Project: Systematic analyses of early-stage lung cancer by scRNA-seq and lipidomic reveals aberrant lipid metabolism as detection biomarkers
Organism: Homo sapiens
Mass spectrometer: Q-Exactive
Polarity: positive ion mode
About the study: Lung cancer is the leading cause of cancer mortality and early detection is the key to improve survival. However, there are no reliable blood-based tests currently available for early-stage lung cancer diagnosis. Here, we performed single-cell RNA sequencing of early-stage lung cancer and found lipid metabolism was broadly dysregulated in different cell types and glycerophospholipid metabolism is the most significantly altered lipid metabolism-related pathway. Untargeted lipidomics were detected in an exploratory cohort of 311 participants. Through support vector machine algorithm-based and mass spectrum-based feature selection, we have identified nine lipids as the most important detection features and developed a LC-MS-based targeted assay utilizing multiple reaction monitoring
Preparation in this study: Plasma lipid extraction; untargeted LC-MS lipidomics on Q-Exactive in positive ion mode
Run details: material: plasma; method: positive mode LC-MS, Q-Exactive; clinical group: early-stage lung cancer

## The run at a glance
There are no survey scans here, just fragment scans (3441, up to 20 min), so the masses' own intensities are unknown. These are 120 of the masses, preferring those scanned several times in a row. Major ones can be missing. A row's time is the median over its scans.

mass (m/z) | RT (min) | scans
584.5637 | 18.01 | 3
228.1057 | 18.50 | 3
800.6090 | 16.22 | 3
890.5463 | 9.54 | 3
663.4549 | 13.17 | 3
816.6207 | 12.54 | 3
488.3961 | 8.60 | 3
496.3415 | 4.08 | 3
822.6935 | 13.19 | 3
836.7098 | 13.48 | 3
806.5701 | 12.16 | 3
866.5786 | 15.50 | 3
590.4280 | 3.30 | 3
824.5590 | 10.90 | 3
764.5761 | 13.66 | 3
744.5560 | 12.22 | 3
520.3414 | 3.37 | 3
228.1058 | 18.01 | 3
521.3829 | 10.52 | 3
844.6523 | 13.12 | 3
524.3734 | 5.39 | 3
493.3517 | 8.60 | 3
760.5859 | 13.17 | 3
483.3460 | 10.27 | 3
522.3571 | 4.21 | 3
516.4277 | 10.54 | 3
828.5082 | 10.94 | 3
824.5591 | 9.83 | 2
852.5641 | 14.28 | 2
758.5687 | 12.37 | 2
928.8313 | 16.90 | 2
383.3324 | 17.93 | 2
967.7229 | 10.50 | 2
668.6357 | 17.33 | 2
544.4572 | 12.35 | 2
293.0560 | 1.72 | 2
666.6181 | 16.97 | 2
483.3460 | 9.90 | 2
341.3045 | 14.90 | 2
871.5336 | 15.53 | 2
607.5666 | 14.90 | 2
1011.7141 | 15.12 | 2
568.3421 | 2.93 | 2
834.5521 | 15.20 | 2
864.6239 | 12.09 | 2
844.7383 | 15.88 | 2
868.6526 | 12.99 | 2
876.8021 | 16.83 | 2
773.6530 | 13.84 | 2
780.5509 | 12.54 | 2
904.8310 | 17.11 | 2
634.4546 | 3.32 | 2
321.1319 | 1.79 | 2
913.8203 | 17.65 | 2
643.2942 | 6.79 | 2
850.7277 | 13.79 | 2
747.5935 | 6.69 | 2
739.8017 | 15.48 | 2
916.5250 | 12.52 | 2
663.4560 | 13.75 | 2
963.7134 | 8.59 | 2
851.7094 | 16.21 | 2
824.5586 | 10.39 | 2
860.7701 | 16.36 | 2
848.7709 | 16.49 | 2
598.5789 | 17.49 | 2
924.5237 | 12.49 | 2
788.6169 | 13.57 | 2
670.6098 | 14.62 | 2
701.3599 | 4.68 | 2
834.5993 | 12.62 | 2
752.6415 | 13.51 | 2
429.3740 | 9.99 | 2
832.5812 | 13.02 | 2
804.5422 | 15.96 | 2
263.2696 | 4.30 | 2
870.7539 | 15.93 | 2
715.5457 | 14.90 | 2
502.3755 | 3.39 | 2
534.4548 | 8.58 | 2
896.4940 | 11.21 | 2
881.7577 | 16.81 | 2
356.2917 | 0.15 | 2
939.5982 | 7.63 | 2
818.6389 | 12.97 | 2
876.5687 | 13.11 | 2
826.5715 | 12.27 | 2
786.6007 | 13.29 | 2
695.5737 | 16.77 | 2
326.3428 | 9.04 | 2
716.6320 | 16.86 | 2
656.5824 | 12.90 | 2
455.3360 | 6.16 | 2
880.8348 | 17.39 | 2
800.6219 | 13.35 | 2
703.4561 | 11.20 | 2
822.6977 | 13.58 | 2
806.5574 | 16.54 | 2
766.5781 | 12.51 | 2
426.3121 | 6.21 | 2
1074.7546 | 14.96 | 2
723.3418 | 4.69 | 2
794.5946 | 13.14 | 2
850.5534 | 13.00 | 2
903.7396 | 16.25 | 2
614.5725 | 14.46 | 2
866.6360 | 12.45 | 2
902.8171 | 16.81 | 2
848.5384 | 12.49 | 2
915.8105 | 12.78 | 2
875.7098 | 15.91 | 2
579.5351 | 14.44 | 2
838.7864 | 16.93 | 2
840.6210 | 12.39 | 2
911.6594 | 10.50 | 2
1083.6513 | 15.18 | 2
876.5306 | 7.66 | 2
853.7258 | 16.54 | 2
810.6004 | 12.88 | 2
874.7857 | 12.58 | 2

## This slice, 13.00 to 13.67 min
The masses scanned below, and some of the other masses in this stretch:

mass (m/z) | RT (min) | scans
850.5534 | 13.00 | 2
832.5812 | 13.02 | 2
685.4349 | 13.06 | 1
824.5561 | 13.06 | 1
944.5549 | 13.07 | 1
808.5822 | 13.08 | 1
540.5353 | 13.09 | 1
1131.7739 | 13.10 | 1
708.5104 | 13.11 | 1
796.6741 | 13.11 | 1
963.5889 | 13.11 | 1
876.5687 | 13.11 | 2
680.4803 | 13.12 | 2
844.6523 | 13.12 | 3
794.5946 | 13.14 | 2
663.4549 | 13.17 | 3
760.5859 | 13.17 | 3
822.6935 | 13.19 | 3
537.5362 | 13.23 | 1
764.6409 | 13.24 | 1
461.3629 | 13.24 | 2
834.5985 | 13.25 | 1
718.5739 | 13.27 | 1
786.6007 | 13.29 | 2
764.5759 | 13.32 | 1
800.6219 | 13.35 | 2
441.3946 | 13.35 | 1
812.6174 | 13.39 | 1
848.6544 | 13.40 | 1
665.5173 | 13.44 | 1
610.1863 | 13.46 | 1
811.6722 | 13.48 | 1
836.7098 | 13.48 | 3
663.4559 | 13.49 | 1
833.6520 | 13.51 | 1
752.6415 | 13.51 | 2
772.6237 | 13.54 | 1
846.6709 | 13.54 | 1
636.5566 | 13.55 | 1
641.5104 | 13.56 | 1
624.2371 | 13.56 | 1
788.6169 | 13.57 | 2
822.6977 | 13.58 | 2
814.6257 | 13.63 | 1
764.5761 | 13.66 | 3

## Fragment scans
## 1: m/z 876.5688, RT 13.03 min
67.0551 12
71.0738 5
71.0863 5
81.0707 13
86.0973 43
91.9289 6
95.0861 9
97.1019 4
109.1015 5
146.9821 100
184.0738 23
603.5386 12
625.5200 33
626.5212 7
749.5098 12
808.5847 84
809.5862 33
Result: By mass alone: 109.1015 C8H13+, 95.0861 C7H11+, 86.0973 C5H12N+, 81.0707 C6H9+, 67.0551 C5H7+.

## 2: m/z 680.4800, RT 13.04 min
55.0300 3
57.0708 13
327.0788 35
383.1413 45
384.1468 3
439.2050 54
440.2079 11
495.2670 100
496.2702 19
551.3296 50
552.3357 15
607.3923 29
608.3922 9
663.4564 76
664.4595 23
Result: Likely Tris(2,4-di-tert-butylphenyl)phosphate, CC(C)(C)c1ccc(OP(=O)(Oc2ccc(C(C)(C)C)cc2C(C)(C)C)Oc2ccc(C(C)(C)C)cc2C(C)(C)C)c(C(C)(C)C)c1 (C42H63O4P, [M+NH4]+). Estimated probability 0.86. Class: Organic phosphoric acids and derivatives.
Peak formulas, by exact mass:
  663.4564: C42H64O4P+
  608.3922: C37H55NO4P+
  607.3923: C38H56O4P+
  551.3296: C34H48O4P+
  495.2670: C30H40O4P+
  439.2050: C26H32O4P+
  383.1413: C22H24O4P+
  327.0788: C18H16O4P+
  57.0708: C4H9+ from *C(C)(C)C
Chance of each structure for C42H63O4P [M+NH4]+:
  Tris(2,4-di-tert-butylphenyl)phosphate, CC(C)(C)c1ccc(OP(=O)(Oc2ccc(C(C)(C)C)cc2C(C)(C)C)Oc2ccc(C(C)(C)C)cc2C(C)(C)C)c(C(C)(C)C)c1 86%
  other 14%

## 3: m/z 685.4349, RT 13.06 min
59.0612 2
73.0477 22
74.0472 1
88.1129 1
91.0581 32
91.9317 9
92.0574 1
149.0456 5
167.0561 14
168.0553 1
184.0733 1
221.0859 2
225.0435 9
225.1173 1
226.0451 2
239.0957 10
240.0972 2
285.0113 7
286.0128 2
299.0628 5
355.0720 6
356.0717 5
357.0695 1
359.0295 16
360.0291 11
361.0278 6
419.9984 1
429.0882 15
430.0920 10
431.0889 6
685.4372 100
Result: Appears at about the same time as scan 2, and together they fit one molecule, C42H63O4P, as [M+NH4]+ there and [M+Na]+ here. Going by this scan only: Likely siloxane background ion. Estimated probability 0.95.

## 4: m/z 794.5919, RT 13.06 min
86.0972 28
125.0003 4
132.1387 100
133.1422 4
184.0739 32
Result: By mass alone: 132.1387 C7H18NO+, 86.0972 C5H12N+.

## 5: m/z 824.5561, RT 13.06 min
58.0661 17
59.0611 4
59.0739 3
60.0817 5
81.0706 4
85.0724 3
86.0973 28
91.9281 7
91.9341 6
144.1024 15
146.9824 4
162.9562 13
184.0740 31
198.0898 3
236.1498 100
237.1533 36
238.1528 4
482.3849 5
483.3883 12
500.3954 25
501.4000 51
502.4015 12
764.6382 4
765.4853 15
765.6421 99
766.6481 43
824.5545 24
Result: Mass differences fit C3H9N to 765.4853. By mass alone: 86.0973 C5H12N+, 58.0661 C3H8N+.

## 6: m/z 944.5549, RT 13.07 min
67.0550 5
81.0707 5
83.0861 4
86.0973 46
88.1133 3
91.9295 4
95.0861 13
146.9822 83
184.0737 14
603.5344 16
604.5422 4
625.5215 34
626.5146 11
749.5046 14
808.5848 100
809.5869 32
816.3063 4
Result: By mass alone: 95.0861 C7H11+, 86.0973 C5H12N+, 67.0550 C5H7+.

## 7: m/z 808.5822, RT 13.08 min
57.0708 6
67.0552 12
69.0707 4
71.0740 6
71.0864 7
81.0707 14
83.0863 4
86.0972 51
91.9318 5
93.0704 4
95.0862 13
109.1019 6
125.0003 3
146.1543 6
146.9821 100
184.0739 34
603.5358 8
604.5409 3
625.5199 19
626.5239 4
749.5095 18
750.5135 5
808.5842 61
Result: Tentative composition C44H84NNaO8P+. Estimated probability 0.77. Class: Glycerophospholipids.
Peak formulas, by exact mass:
  808.5842: C44H84NNaO8P+ (precursor)
  749.5095: C41H75NaO8P+
  146.9821: C2H5NaO4P+
  146.1543: C8H20NO+
  109.1019: C8H13+
  95.0862: C7H11+
  86.0972: C5H12N+
  81.0707: C6H9+
  71.0864: C5H11+
  69.0707: C5H9+
  67.0552: C5H7+
  57.0708: C4H9+

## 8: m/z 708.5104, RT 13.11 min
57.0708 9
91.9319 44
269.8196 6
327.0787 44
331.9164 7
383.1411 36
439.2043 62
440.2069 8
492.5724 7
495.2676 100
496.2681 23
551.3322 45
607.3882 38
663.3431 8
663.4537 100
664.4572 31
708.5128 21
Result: Mass differences fit C2H7N to 663.4537. By mass alone: 57.0708 C4H9+.

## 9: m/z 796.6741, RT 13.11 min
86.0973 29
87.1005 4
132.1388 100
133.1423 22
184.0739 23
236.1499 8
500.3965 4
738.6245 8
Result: By mass alone: 132.1388 C7H18NO+, 86.0973 C5H12N+.

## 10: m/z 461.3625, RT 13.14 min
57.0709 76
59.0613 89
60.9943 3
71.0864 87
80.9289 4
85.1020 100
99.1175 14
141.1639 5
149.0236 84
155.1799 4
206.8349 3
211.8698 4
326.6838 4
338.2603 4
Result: Tentatively CC(C)CCCCCCCCOC(=O)c1ccccc1C(=O)OCCCCCCCC(C)C or a related isomer (C29H48O4, [M+H]+). Estimated probability 0.51. Class: Benzene and substituted derivatives.
Peak formulas, by exact mass:
  149.0236: C8H5O3+
  141.1639: C10H21+
  99.1175: C7H15+
  85.1020: C6H13+
  71.0864: C5H11+
  57.0709: C4H9+
Chance of each structure for C29H48O4 [M+H]+:
  CC(C)CCCCCCCCOC(=O)c1ccccc1C(=O)OCCCCCCCC(C)C 10%
  1-O-decyl 2-O-undecyl benzene-1,2-dicarboxylate, CCCCCCCCCCCOC(=O)c1ccccc1C(=O)OCCCCCCCCCC 8%
  CC(C)CCCCCCCCCCOC(=O)c1ccccc1C(=O)OCCCCCC(C)C 5%
  1-O-decyl 2-O-(9-methyldecyl) benzene-1,2-dicarboxylate, CCCCCCCCCCOC(=O)c1ccccc1C(=O)OCCCCCCCCC(C)C 4%
  2-O-(8-methylnonyl) 1-O-undecyl benzene-1,2-dicarboxylate, CCCCCCCCCCCOC(=O)c1ccccc1C(=O)OCCCCCCCC(C)C 3%
  other 70%

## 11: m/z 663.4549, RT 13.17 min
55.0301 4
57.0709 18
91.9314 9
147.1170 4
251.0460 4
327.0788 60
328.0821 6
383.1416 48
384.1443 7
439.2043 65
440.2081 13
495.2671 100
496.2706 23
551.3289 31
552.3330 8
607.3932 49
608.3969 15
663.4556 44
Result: Comes out with scan 2, and the two masses fit one molecule, C42H63O4P, as [M+NH4]+ there and [M+H]+ here. Tris(2,4-di-tert-butylphenyl)phosphate, C42H63O4P, [M+H]+, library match (level 2). SMILES CC(C)(C)c1ccc(OP(=O)(Oc2ccc(C(C)(C)C)cc2C(C)(C)C)Oc2ccc(C(C)(C)C)cc2C(C)(C)C)c(C(C)(C)C)c1. Class: Organic acids and derivatives / Organic phosphoric acids and derivatives.
Peak formulas, by exact mass:
  663.4556: C42H64O4P+ (precursor)
  607.3932: C38H56O4P+
  551.3289: C34H48O4P+
  495.2671: C30H40O4P+
  439.2043: C26H32O4P+
  383.1416: C22H24O4P+
  327.0788: C18H16O4P+

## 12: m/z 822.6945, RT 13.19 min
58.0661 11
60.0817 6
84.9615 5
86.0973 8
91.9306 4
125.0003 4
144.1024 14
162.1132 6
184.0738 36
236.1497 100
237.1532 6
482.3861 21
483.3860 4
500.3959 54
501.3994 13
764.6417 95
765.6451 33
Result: By mass alone: 86.0973 C5H12N+, 60.0817 C3H10N+, 58.0661 C3H8N+.

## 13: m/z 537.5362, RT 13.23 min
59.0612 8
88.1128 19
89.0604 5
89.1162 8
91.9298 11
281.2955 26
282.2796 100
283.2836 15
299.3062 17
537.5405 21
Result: Tentatively N-[2-(hexadecanoylamino)ethyl]hexadecanamide, CCCCCCCCCCCCCCCC(=O)NCCNC(=O)CCCCCCCCCCCCCCC or a related isomer (C34H68N2O2, [M+H]+). Estimated probability 0.65. Class: Fatty Acyls.
Peak formulas, by exact mass:
  537.5405: C34H69N2O2+ (precursor)
  299.3062: C18H39N2O+
  282.2796: C18H36NO+
  281.2955: C18H37N2+
  88.1128: C5H14N+
  59.0612: C2H7N2+

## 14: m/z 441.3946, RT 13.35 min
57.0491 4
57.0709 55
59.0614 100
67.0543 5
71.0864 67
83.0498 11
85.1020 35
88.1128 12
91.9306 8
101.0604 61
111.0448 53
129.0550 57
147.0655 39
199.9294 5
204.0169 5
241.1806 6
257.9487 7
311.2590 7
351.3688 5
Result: Likely formula C27H52O4 ([M+H]+, ion C27H53O4+). Estimated probability 0.90. Class: Fatty Acyls.
Peak formulas, by exact mass:
  311.2590: C19H35O3+
  241.1806: C14H25O3+
  147.0655: C6H11O4+
  129.0550: C6H9O3+
  111.0448: C6H7O2+
  101.0604: C5H9O2+
  85.1020: C6H13+
  83.0498: C5H7O+
  71.0864: C5H11+
  67.0543: C5H7+
  57.0709: C4H9+
Chance of each structure for C27H52O4 [M+H]+:
  CCCCCCCCCCCCCOC(=O)CCCCC(=O)OCCCCCCCC (in silico) 14%
  other 86%

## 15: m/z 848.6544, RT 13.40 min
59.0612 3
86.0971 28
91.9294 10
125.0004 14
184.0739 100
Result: Likely formula C50H90NO7P ([M+H]+, ion C50H91NO7P+). Estimated probability 0.86.
Peak formulas, by exact mass:
  184.0739: C5H15NO4P+
  125.0004: C2H6O4P+
  86.0971: C5H12N+

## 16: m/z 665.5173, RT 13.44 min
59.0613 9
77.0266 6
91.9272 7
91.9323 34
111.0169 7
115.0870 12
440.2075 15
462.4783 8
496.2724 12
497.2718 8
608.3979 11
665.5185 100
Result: Tentative composition C41H70NaO5+. This ion alone may not settle the call.

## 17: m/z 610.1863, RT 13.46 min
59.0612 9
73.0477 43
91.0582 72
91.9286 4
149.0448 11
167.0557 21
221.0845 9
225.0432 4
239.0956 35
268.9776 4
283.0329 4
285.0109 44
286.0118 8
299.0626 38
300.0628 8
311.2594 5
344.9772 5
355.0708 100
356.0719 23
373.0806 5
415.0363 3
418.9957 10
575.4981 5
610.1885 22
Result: Likely siloxane background ion. Estimated probability 0.95.

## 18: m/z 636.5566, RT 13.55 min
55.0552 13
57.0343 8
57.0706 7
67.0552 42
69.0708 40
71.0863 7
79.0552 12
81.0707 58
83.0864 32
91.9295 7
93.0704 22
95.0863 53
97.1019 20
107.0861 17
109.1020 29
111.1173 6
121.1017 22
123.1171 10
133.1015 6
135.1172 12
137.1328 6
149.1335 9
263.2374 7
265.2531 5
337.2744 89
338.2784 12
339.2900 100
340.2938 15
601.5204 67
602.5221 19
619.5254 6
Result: Lipid: DG 18:1_18:2 (C39H70O5, [M+NH4]+).
Peak formulas, by exact mass:
  601.5204: C39H69O4+
  339.2900: C21H39O3+
  337.2744: C21H37O3+
  265.2531: C18H33O+
  263.2374: C18H31O+
  149.1335: C11H17+
  137.1328: C10H17+
  135.1172: C10H15+
  133.1015: C10H13+
  123.1171: C9H15+
  121.1017: C9H13+
  111.1173: C8H15+
  109.1020: C8H13+
  107.0861: C8H11+
  97.1019: C7H13+
  95.0863: C7H11+
  93.0704: C7H9+
  83.0864: C6H11+
  81.0707: C6H9+
  79.0552: C6H7+
  71.0863: C5H11+
  69.0708: C5H9+
  67.0552: C5H7+
  57.0706: C4H9+
  57.0343: C3H5O+
  55.0552: C4H7+

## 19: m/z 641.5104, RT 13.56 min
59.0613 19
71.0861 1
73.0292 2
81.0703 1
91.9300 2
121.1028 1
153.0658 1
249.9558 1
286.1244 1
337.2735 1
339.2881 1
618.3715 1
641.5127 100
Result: Comes out with scan 18, and together they fit one molecule, C39H70O5, as [M+NH4]+ there and [M+Na]+ here. So this ion is probably C39H70NaO5+.

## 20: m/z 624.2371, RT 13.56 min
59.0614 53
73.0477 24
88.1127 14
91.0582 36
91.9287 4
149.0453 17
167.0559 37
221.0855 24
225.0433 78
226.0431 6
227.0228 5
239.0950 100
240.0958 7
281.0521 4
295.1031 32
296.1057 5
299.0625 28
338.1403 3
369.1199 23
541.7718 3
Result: Likely siloxane background ion. Estimated probability 0.95.

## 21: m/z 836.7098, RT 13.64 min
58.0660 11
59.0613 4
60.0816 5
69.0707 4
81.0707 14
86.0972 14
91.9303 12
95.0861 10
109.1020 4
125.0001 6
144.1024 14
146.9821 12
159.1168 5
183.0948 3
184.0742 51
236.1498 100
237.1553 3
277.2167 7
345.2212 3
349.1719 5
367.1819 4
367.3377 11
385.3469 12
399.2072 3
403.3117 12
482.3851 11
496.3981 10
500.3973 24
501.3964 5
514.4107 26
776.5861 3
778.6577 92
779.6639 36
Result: By mass alone: 95.0861 C7H11+, 86.0972 C5H12N+, 81.0707 C6H9+, 60.0816 C3H10N+, 58.0660 C3H8N+.

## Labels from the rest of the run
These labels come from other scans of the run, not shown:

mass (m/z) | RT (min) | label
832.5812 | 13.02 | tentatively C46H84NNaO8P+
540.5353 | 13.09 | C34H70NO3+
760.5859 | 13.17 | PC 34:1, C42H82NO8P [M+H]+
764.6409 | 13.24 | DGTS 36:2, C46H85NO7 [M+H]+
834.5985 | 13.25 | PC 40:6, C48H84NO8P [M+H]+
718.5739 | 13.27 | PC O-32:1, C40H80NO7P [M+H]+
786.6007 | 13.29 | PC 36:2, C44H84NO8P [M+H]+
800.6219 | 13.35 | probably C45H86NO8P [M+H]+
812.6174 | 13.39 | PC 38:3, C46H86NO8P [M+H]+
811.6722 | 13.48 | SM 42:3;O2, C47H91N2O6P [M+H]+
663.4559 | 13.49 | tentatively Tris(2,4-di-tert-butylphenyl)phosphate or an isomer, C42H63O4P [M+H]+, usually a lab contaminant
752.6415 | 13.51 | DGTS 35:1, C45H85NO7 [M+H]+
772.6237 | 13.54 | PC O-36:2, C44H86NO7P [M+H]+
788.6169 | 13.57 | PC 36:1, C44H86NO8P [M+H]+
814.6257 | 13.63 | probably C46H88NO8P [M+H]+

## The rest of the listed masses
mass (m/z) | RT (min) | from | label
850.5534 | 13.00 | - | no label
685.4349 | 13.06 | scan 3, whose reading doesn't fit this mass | no label
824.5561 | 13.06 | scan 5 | no label
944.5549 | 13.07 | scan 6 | no label
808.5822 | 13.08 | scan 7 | tentatively C44H84NNaO8P+
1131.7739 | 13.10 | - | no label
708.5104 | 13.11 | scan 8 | no label
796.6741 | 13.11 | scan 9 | no label
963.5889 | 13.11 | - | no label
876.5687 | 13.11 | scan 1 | no label
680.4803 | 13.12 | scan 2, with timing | probably [M+NH4]+ of the molecule that gives 663.4549 (putatively Tris(2,4-di-tert-butylphenyl)phosphate), usually a lab contaminant
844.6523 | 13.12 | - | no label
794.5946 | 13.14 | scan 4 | no label
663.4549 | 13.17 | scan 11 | putatively Tris(2,4-di-tert-butylphenyl)phosphate, C42H63O4P [M+H]+, usually a lab contaminant
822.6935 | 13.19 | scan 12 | no label
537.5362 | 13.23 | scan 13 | tentatively N-[2-(hexadecanoylamino)ethyl]hexadecanamide or an isomer, C34H68N2O2 [M+H]+, usually a lab contaminant
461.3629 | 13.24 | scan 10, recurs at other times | tentatively CC(C)CCCCCCCCOC(=O)c1ccccc1C(=O)OCCCCCCCC(C)C or an isomer, C29H48O4 [M+H]+, usually a lab contaminant (perhaps background, or a peak's tail)
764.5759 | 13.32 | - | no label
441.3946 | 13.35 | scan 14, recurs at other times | probably C27H52O4 [M+H]+ (perhaps background, or a peak's tail)
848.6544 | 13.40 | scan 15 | probably C50H90NO7P [M+H]+
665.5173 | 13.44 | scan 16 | tentatively C41H70NaO5+
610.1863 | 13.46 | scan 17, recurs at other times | probably a siloxane background ion (perhaps background, or a peak's tail)
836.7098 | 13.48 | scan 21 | no label
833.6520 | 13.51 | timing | probably [M+Na]+ of the molecule that gives 811.6722 (SM 42:3;O2)
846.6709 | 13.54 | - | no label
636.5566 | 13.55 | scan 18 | DG 18:1_18:2, C39H70O5 [M+NH4]+
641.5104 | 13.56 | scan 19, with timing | probably [M+Na]+ of the molecule that gives 636.5566 (DG 18:1_18:2)
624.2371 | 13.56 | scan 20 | probably a siloxane background ion
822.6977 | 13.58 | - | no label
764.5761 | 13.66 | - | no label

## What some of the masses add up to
- At 13.17 min, 2 masses probably come from one molecule, putatively Tris(2,4-di-tert-butylphenyl)phosphate (C42H63O4P), usually a lab contaminant: 663.4549 [M+H]+ and 680.4803 [M+NH4]+.
- At 13.48 min, 2 masses probably come from one molecule, SM 42:3;O2 (C47H91N2O6P): 811.6722 [M+H]+ and 833.6520 [M+Na]+.
- At 13.55 min, 2 masses probably come from one molecule, DG 18:1_18:2 (C39H70O5): 636.5566 [M+NH4]+ and 641.5104 [M+Na]+.